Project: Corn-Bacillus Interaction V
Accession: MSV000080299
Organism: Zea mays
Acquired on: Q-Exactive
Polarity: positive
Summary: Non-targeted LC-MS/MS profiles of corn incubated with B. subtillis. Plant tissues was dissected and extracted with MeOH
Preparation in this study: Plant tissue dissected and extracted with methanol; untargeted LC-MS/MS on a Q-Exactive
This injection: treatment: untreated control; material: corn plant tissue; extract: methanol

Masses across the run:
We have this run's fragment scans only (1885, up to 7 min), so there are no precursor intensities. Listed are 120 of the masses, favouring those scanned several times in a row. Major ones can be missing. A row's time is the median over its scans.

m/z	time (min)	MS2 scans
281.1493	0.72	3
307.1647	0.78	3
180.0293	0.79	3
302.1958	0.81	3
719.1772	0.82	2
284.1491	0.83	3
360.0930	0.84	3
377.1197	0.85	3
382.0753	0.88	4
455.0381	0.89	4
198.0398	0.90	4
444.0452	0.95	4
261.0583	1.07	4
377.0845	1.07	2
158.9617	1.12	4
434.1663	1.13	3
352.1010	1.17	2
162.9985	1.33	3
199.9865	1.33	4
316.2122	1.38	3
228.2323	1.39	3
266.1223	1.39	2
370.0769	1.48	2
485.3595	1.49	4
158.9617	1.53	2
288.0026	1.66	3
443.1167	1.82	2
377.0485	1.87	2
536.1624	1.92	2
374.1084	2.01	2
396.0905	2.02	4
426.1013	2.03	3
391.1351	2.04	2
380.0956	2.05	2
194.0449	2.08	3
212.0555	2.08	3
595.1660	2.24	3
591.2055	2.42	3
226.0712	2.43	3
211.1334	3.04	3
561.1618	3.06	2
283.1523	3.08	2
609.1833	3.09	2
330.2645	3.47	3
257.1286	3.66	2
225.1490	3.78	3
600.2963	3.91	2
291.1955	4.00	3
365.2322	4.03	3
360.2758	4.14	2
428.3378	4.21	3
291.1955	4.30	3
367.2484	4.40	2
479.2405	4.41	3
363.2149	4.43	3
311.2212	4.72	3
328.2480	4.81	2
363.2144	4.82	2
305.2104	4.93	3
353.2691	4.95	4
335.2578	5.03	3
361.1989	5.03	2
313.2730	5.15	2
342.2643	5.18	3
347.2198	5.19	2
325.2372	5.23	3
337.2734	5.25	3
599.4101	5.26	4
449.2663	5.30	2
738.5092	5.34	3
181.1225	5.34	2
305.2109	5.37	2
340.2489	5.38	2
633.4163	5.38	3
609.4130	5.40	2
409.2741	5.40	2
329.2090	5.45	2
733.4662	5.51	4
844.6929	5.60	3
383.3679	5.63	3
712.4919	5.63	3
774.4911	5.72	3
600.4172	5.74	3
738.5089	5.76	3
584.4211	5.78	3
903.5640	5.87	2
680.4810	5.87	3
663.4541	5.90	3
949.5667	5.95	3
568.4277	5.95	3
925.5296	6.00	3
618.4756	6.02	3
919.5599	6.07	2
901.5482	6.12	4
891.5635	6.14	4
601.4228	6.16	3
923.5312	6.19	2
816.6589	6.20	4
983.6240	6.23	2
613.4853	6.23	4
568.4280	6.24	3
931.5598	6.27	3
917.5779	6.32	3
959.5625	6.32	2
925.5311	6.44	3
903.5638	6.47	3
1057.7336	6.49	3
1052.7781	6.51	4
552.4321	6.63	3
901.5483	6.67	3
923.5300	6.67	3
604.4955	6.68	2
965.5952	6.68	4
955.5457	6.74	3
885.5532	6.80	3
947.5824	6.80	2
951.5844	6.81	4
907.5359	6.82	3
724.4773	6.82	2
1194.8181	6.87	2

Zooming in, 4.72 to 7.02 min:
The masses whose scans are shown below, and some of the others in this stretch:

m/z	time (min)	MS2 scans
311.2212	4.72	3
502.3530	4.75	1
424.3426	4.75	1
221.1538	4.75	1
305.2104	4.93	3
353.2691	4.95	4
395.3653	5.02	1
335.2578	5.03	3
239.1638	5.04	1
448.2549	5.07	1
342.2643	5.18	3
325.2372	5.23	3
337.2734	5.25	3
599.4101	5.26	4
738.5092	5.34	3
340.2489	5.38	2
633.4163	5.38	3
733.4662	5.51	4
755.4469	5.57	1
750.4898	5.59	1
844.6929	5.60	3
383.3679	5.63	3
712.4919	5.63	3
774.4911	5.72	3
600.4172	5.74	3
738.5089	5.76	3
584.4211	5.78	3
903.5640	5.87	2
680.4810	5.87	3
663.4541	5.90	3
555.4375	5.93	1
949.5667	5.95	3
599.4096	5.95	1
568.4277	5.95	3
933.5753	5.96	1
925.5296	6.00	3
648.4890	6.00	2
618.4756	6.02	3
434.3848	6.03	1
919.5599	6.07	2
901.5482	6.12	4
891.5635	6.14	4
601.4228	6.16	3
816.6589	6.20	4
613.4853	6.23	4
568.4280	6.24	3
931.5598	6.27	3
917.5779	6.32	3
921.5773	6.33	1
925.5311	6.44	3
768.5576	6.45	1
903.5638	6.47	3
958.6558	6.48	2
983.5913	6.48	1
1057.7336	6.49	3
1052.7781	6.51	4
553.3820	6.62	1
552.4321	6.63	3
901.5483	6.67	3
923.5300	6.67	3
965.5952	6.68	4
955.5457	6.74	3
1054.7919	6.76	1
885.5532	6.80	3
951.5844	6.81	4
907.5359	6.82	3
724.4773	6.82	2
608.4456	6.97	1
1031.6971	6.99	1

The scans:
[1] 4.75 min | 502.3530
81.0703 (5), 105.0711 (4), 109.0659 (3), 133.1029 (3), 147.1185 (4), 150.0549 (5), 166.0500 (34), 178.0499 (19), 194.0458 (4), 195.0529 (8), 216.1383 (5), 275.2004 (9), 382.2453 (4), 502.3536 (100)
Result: Fragments with one fitting formula: 81.0703 C6H9+.

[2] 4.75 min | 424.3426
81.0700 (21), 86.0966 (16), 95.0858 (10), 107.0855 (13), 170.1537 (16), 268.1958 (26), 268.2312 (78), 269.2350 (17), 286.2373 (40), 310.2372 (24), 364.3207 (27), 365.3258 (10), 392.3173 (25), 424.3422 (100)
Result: Ion formula C25H46NO4+; adduct and structure open.
Peak formulas, by exact mass: m/z 424.3422 C25H46NO4+ precursor; m/z 392.3173 C24H42NO3+ (CH4O lost); m/z 364.3207 C23H42NO2+ (C2H4O2 lost); m/z 310.2372 C18H32NO3+; m/z 286.2373 C16H32NO3+; m/z 170.1537 C10H20NO+; m/z 107.0855 C8H11+; m/z 95.0858 C7H11+; m/z 86.0966 C5H12N+; m/z 81.0700 C6H9+

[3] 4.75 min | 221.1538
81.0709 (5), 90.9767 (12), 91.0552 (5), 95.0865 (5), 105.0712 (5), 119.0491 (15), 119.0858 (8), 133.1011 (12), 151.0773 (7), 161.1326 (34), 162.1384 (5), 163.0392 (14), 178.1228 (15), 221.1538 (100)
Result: Ion formula C14H21O2+; adduct and structure open. Possibly formed in the source.
Peak formulas, by exact mass: m/z 221.1538 C14H21O2+ precursor; m/z 161.1326 C12H17+ (C2H4O2 lost); m/z 133.1011 C10H13+ (C4H8O2 lost); m/z 119.0858 C9H11+; m/z 119.0491 C8H7O+; m/z 95.0865 C7H11+; m/z 91.0552 C7H7+; m/z 81.0709 C6H9+

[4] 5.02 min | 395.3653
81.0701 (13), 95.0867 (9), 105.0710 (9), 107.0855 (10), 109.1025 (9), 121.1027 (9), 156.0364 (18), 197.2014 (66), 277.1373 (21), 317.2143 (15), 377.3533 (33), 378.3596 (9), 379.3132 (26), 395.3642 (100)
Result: Best ion formula, uncertain: C24H47N2O2+. This scan alone may not settle the call.

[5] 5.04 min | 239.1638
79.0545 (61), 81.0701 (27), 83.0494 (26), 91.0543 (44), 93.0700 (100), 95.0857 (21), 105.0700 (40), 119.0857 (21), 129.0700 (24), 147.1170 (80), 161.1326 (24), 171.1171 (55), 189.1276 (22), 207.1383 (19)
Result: Ion C14H23O3+, likely [M+H]+ of C14H22O3; structure open.
Peak formulas, by exact mass: m/z 207.1383 C13H19O2+ (CH4O lost); m/z 189.1276 C13H17O+; m/z 171.1171 C13H15+; m/z 161.1326 C12H17+ (C2H6O3 lost); m/z 147.1170 C11H15+ (C3H8O3 lost); m/z 129.0700 C10H9+; m/z 119.0857 C9H11+; m/z 105.0700 C8H9+; m/z 95.0857 C7H11+; m/z 93.0700 C7H9+; m/z 91.0543 C7H7+; m/z 83.0494 C5H7O+; m/z 81.0701 C6H9+; m/z 79.0545 C6H7+

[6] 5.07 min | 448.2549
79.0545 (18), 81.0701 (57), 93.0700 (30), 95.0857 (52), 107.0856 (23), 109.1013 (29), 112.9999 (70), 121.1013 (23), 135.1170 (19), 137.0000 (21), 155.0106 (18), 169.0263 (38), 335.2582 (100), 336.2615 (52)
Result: Fragments with one fitting formula: 135.1170 C10H15+, 121.1013 C9H13+, 109.1013 C8H13+, 107.0856 C8H11+, 95.0857 C7H11+, 93.0700 C7H9+, 81.0701 C6H9+, 79.0545 C6H7+.

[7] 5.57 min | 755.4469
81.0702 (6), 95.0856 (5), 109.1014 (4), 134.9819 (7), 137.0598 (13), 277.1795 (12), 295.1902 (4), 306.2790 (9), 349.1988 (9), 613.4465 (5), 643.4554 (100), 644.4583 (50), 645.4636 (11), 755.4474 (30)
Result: Fragments with one fitting formula: 95.0856 C7H11+, 81.0702 C6H9+.

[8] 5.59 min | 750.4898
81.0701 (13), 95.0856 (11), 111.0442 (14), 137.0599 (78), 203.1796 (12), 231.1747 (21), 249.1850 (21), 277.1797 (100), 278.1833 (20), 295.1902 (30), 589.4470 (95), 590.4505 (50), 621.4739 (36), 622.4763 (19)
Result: Fragments with one fitting formula: 111.0442 C6H7O2+, 95.0856 C7H11+, 81.0701 C6H9+.

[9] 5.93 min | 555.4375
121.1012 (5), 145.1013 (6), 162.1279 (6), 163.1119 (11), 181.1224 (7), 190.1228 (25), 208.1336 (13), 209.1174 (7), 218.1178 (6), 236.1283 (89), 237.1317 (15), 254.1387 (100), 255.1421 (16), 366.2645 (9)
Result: Best ion formula, uncertain: C31H59N2O6+.
Peak formulas, by exact mass: m/z 366.2645 C21H36NO4+; m/z 254.1387 C13H20NO4+; m/z 236.1283 C13H18NO3+; m/z 218.1178 C13H16NO2+; m/z 209.1174 C12H17O3+; m/z 208.1336 C12H18NO2+; m/z 190.1228 C12H16NO+; m/z 181.1224 C11H17O2+; m/z 163.1119 C11H15O+; m/z 162.1279 C11H16N+; m/z 145.1013 C11H13+; m/z 121.1012 C9H13+

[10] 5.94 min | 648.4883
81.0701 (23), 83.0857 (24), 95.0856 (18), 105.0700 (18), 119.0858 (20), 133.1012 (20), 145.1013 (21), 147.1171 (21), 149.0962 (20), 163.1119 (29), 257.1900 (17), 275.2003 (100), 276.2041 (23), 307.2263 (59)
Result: Fragments with one fitting formula: 163.1119 C11H15O+, 149.0962 C10H13O+, 147.1171 C11H15+, 145.1013 C11H13+, 133.1012 C10H13+, 119.0858 C9H11+, 105.0700 C8H9+, 95.0856 C7H11+, 83.0857 C6H11+, 81.0701 C6H9+. Ranked ion formulas (unconfirmed): C35H70NO7S+, score 0.10.

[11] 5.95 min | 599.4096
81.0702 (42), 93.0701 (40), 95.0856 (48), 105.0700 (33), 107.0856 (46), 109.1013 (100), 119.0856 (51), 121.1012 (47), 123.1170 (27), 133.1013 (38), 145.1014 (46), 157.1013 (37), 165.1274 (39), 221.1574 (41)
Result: Ion formula C40H55O4+; adduct and structure open. Likely class: Prenol lipids. This scan alone may not settle the call.
Peak formulas, by exact mass: m/z 165.1274 C11H17O+; m/z 157.1013 C12H13+; m/z 145.1014 C11H13+; m/z 133.1013 C10H13+; m/z 123.1170 C9H15+; m/z 121.1012 C9H13+; m/z 119.0856 C9H11+; m/z 109.1013 C8H13+; m/z 107.0856 C8H11+; m/z 105.0700 C8H9+; m/z 95.0856 C7H11+; m/z 93.0701 C7H9+; m/z 81.0702 C6H9+

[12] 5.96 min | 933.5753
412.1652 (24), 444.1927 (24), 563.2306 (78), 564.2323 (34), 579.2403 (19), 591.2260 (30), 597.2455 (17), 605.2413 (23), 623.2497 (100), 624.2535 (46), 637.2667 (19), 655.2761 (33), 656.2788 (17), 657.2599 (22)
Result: Unknown.

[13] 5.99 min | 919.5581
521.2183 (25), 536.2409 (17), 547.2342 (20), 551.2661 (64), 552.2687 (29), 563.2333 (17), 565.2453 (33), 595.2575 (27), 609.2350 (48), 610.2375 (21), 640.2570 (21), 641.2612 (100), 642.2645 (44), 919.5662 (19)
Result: Best ion formula, uncertain: C55H75N4O8+.
Peak formulas, by exact mass: m/z 919.5662 C55H75N4O8+ precursor; m/z 641.2612 C35H37N4O8+; m/z 609.2350 C34H33N4O7+; m/z 595.2575 C34H35N4O6+; m/z 565.2453 C33H33N4O5+; m/z 563.2333 C35H33NO6+•

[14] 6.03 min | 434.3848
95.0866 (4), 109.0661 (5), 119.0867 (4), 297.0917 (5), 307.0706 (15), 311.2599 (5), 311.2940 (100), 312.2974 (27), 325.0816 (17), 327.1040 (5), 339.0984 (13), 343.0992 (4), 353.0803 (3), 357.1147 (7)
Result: Ion C24H52NO5+, likely [M+NH4]+ of C24H48O5; structure open. Much of the strong signal is not assigned to this ion.

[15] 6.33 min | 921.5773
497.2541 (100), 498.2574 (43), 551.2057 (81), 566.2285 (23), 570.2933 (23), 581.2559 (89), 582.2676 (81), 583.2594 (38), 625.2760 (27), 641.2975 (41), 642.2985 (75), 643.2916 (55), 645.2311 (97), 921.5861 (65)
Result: Unassigned.

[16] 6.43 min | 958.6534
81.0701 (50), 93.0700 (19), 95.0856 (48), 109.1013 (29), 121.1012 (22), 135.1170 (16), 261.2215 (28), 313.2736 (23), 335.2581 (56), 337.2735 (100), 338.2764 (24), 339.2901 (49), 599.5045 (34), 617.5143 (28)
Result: Fragments with one fitting formula: 135.1170 C10H15+, 121.1012 C9H13+, 109.1013 C8H13+, 95.0856 C7H11+, 93.0700 C7H9+, 81.0701 C6H9+.

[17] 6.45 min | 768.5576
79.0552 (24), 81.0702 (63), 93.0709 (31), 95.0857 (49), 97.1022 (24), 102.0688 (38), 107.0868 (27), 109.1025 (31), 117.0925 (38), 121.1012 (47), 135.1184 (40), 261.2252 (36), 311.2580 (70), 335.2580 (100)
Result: Fragments with one fitting formula: 121.1012 C9H13+, 95.0857 C7H11+, 81.0702 C6H9+.

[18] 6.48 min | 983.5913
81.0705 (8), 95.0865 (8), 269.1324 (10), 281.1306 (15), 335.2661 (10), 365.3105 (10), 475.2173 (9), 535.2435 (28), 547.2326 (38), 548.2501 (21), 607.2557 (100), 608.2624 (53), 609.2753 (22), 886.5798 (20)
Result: Fragments with one fitting formula: 81.0705 C6H9+.

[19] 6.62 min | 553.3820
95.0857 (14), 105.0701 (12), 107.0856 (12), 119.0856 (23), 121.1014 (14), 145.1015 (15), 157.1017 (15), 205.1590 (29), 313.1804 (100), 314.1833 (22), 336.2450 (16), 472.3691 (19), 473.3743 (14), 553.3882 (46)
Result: Fragments with one fitting formula: 157.1017 C12H13+, 145.1015 C11H13+, 121.1014 C9H13+, 119.0856 C9H11+, 107.0856 C8H11+, 105.0701 C8H9+, 95.0857 C7H11+.

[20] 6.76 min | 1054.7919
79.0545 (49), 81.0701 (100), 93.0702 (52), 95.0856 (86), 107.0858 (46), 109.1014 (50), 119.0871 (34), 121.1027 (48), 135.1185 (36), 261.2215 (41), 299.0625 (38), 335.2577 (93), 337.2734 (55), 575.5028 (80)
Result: Fragments with one fitting formula: 109.1014 C8H13+, 107.0858 C8H11+, 95.0856 C7H11+, 93.0702 C7H9+, 81.0701 C6H9+, 79.0545 C6H7+.

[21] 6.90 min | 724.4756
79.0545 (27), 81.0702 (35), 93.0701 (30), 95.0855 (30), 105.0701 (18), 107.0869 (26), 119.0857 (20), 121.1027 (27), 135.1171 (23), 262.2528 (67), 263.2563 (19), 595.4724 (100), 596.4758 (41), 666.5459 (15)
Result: Fragments with one fitting formula: 135.1171 C10H15+, 119.0857 C9H11+, 105.0701 C8H9+, 95.0855 C7H11+, 93.0701 C7H9+, 81.0702 C6H9+, 79.0545 C6H7+.

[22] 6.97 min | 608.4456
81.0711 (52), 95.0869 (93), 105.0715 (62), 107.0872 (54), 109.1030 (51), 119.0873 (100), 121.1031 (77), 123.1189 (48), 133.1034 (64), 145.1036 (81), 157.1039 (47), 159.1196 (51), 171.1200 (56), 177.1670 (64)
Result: Best ion formula, uncertain: C42H58NO2+. Another ion of the same compound would help confirm this. Much of the strong signal is not assigned to this ion.

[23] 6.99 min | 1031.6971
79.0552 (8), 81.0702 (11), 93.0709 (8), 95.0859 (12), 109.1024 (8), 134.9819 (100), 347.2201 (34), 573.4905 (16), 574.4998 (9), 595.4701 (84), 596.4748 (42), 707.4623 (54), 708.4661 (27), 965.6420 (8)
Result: Fragments with one fitting formula: 95.0859 C7H11+, 81.0702 C6H9+.

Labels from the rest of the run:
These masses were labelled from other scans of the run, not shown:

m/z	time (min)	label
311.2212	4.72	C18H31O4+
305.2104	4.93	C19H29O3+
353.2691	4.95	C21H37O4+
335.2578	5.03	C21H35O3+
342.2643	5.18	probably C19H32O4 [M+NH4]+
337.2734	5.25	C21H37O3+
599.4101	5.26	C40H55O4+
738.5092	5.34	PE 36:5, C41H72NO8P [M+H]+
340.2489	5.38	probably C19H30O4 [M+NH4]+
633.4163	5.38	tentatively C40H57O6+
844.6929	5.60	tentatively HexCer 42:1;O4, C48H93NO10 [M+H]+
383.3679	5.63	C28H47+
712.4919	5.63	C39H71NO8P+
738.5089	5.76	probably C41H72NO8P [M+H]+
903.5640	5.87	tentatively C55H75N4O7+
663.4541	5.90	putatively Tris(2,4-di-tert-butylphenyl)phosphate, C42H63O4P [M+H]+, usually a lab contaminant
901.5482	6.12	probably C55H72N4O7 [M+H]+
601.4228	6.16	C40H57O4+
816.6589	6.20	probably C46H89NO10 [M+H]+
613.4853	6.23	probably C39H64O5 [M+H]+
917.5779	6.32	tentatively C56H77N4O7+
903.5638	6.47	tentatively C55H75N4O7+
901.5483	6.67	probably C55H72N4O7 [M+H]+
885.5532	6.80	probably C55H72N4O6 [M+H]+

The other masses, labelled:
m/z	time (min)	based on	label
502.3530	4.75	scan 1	unknown
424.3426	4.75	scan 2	C25H46NO4+
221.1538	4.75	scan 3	probably C14H21O2+
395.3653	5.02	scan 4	tentatively C24H47N2O2+
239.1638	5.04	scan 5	probably C14H22O3 [M+H]+
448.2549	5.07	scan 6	unknown
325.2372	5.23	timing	probably [M+H]+ of the molecule that gives 342.2643 (C19H32O4)
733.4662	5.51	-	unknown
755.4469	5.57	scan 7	unknown
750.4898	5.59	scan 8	unknown
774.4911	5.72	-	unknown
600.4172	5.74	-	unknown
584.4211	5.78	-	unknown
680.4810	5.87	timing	probably [M+NH4]+ of the molecule that gives 663.4541 (putatively Tris(2,4-di-tert-butylphenyl)phosphate), usually a lab contaminant
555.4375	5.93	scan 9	tentatively C31H59N2O6+
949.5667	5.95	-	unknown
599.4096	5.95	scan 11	probably C40H55O4+
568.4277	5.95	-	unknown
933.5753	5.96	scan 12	unknown
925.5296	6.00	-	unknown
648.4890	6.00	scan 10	unknown
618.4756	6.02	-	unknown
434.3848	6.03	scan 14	probably C24H48O5 [M+NH4]+ (the spectrum may be mixed)
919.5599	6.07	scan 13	tentatively C55H75N4O8+
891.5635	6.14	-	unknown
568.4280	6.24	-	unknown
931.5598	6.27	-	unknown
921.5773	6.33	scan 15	unknown
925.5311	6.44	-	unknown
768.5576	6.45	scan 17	unknown
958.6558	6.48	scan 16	unknown
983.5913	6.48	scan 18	unknown
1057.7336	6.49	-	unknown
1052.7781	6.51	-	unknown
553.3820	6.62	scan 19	unknown
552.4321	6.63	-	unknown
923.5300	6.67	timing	probably [M+Na]+ of the molecule that gives 901.5483 (C55H72N4O7)
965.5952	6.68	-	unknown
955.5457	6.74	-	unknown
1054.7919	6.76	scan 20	unknown
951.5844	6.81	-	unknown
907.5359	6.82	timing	probably [M+Na]+ of the molecule that gives 885.5532 (C55H72N4O6)
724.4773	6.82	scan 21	unknown
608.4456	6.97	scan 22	tentatively C42H58NO2+ (the spectrum may be mixed)
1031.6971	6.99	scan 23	unknown

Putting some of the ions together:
- At 5.18 min, 2 masses probably come from one molecule, C19H32O4: 342.2643 [M+NH4]+ and 325.2372 [M+H]+.
- At 5.90 min, 2 masses probably come from one molecule, putatively Tris(2,4-di-tert-butylphenyl)phosphate (C42H63O4P), usually a lab contaminant: 663.4541 [M+H]+ and 680.4810 [M+NH4]+.
- At 6.67 min, 2 masses probably come from one molecule, C55H72N4O7: 901.5483 [M+H]+ and 923.5300 [M+Na]+.
- At 6.80 min, 2 masses probably come from one molecule, C55H72N4O6: 885.5532 [M+H]+ and 907.5359 [M+Na]+.